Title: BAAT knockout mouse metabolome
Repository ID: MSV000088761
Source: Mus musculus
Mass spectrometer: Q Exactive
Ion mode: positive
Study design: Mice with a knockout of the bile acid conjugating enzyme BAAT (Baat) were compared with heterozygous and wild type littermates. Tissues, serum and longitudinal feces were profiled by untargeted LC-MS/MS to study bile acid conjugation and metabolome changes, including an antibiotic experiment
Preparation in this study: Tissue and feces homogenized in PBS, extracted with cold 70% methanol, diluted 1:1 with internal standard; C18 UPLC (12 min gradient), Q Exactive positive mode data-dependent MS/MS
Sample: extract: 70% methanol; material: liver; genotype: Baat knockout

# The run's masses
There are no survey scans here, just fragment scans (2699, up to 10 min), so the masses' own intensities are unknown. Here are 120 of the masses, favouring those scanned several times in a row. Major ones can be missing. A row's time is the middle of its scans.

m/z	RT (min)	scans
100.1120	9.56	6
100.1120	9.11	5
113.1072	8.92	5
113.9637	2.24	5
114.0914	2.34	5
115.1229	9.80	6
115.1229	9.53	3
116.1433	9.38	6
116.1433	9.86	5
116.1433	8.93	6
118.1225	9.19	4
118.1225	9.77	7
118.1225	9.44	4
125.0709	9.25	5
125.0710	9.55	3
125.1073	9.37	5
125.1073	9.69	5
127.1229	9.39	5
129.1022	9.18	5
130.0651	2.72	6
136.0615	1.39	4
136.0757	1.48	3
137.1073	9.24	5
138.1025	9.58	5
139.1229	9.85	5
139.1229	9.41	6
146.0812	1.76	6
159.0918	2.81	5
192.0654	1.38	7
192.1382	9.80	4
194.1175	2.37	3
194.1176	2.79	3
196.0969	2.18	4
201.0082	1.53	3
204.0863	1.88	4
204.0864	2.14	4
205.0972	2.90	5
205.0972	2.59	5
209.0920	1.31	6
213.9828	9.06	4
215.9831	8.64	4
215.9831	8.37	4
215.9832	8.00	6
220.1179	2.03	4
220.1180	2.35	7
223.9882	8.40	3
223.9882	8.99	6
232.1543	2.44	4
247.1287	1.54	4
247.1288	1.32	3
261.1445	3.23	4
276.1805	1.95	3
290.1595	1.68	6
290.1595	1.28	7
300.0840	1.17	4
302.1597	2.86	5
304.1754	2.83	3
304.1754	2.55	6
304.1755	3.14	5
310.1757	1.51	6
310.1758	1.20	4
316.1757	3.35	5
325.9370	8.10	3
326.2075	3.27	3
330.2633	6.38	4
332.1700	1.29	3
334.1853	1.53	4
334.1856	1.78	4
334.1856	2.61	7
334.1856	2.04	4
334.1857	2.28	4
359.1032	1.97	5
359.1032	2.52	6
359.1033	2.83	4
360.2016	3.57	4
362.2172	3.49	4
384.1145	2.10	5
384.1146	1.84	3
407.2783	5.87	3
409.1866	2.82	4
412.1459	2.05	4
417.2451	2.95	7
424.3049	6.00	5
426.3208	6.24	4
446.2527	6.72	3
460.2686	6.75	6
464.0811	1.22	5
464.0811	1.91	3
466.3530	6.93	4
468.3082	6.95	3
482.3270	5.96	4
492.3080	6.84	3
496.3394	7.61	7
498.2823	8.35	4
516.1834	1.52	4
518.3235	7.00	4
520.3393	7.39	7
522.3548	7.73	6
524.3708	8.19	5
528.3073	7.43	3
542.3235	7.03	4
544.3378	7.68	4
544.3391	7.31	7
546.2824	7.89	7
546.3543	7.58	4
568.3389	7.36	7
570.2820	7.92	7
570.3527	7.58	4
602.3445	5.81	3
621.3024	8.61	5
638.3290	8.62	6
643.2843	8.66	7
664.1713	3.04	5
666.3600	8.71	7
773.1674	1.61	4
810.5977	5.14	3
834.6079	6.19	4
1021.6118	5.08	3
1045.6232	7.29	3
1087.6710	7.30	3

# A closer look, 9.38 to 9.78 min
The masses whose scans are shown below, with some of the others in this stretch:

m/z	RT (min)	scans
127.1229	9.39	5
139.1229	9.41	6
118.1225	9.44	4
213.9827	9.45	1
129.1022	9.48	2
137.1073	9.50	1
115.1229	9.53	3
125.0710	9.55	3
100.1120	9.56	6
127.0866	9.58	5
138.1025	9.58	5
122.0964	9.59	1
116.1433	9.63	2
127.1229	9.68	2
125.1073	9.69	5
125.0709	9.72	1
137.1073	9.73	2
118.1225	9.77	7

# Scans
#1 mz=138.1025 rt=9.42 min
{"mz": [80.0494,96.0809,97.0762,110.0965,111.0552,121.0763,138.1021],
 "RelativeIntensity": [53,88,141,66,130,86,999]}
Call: Ion formula C7H12N3+; adduct and structure open. Estimated probability 1.00.

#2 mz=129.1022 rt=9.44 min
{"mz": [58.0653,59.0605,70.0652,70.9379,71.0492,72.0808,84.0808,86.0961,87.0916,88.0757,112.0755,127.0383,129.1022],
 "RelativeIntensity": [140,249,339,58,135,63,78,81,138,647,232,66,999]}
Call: Ion formula C6H13N2O+; adduct and structure open. Estimated probability 1.00.

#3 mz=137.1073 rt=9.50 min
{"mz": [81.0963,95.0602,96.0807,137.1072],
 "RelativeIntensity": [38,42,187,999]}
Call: Ion formula C8H13N2+; adduct and structure open. Estimated probability 0.99.

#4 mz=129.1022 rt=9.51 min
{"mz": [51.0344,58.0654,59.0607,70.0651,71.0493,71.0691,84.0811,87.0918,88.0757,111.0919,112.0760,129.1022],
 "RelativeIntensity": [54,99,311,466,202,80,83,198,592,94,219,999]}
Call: Ion formula C6H13N2O+; adduct and structure open. Estimated probability 1.00.

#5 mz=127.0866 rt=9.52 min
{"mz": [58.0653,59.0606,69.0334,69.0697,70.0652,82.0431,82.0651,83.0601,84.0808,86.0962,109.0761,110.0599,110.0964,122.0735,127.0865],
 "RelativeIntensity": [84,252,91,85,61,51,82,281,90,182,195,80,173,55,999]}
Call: Ion formula C6H11N2O+; adduct and structure open. Estimated probability 0.99.

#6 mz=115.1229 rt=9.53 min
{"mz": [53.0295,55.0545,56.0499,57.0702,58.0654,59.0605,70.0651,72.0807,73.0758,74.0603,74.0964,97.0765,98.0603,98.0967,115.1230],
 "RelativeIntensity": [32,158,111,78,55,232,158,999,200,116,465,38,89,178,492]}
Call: Ion formula C6H15N2+; adduct and structure open. Estimated probability 1.00.

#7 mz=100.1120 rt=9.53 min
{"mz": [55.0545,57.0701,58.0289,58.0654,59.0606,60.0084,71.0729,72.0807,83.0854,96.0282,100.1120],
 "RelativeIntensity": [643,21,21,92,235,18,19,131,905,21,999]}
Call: Ion formula C6H14N+; adduct and structure open. Estimated probability 1.00. Class: Organonitrogen compounds. May be an in-source fragment.

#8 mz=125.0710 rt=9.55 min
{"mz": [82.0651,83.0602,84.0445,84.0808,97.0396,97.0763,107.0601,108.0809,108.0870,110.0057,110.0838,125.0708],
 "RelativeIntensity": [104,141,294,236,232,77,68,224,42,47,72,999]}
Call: Ion formula C6H9N2O+; adduct and structure open. Estimated probability 0.97.

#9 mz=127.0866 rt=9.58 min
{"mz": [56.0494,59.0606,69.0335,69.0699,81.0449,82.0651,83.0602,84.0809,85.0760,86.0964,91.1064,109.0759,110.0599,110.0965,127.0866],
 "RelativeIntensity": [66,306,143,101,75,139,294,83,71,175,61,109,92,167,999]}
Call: Ion formula C6H11N2O+; adduct and structure open. Estimated probability 0.99.

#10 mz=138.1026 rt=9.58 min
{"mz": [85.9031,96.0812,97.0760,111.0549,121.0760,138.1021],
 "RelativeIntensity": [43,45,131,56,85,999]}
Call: Ion formula C7H12N3+; adduct and structure open. Estimated probability 0.99.

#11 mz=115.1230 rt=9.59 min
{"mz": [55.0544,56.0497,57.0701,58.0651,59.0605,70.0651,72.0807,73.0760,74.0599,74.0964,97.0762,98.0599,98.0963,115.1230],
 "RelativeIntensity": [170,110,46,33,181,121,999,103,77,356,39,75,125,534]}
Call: Ion formula C6H15N2+; adduct and structure open. Estimated probability 1.00.

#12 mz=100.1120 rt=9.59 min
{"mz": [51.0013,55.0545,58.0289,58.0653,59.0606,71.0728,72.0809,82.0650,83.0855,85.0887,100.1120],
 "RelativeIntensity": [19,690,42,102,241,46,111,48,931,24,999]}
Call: Ion formula C6H14N+; adduct and structure open. Estimated probability 1.00. Class: Organonitrogen compounds. May be an in-source fragment.

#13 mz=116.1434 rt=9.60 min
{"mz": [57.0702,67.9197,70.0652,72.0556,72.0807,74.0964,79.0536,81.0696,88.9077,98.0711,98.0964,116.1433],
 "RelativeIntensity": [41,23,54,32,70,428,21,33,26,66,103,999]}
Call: Ion C7H18N+, likely [M+H]+ of C7H17N; structure open. Estimated probability 0.96.
Candidates for C7H17N [M+H]+, with the chance of each:
- N,N-diethylpropan-2-amine, CCN(CC)C(C)C: 0.10
- CCCN(CC)CC: 0.06
- something else: 0.84

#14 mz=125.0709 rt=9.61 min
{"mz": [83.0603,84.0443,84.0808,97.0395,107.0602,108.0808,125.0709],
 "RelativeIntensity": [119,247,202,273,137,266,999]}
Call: Ion formula C6H9N2O+; adduct and structure open. Estimated probability 0.97.

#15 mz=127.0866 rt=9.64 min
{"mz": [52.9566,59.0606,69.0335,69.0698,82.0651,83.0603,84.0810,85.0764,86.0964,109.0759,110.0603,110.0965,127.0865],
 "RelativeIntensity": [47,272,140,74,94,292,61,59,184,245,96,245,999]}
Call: Ion formula C6H11N2O+; adduct and structure open. Estimated probability 0.99.

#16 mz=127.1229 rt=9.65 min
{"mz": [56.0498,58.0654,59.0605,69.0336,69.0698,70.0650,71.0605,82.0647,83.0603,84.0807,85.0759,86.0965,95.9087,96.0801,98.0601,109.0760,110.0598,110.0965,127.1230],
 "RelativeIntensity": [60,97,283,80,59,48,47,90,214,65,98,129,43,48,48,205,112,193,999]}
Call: Ion formula C7H15N2+; adduct and structure open. Estimated probability 1.00.

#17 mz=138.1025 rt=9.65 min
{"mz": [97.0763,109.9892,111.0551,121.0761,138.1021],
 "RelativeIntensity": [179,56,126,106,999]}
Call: Ion formula C7H12N3+; adduct and structure open. Estimated probability 0.99.

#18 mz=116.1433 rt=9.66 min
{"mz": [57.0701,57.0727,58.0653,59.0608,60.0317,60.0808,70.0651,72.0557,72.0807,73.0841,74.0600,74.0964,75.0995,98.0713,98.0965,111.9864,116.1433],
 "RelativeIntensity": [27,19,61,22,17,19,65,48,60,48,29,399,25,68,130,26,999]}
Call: Ion C7H18N+, likely [M+H]+ of C7H17N; structure open. Estimated probability 0.93. Class: Organonitrogen compounds.
Candidates for C7H17N [M+H]+, with the chance of each:
- N,N-diethylpropan-2-amine, CCN(CC)C(C)C: 0.10
- CCCN(CC)CC: 0.06
- something else: 0.84

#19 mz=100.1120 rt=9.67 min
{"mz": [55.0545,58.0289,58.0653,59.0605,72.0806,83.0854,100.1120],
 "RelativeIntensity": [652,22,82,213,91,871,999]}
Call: Ion formula C6H14N+; adduct and structure open. Estimated probability 1.00. Class: Organonitrogen compounds. May be an in-source fragment.

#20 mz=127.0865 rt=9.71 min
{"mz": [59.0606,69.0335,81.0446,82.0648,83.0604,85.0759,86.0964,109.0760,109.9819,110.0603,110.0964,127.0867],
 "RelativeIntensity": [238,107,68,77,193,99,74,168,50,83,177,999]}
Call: Ion formula C6H11N2O+; adduct and structure open. Estimated probability 0.99.

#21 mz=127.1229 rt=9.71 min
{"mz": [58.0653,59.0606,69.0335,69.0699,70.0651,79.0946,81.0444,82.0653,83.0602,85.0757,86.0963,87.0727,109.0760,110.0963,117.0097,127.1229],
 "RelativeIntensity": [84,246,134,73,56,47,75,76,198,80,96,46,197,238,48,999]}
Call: Ion formula C7H15N2+; adduct and structure open. Estimated probability 1.00.

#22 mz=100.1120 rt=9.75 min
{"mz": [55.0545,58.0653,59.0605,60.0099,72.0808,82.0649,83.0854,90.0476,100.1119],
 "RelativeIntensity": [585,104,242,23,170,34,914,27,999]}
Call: Ion formula C6H14N+; adduct and structure open. Estimated probability 1.00. Class: Organonitrogen compounds. May be an in-source fragment.

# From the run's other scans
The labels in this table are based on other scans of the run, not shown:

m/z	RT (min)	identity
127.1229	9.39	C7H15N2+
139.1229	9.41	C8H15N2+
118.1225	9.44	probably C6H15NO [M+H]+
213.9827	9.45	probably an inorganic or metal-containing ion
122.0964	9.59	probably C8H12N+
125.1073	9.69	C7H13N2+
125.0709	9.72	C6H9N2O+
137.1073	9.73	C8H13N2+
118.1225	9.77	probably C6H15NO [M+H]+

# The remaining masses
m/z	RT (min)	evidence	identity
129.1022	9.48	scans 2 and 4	C6H13N2O+
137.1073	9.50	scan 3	C8H13N2+
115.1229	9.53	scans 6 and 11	C6H15N2+
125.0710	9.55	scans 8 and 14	C6H9N2O+
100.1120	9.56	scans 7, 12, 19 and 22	C6H14N+
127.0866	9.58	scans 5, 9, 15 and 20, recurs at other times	C6H11N2O+ (perhaps background, or a peak's tail)
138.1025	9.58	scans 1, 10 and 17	C7H12N3+
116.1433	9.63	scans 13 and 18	probably C7H17N [M+H]+
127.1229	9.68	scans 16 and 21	C7H15N2+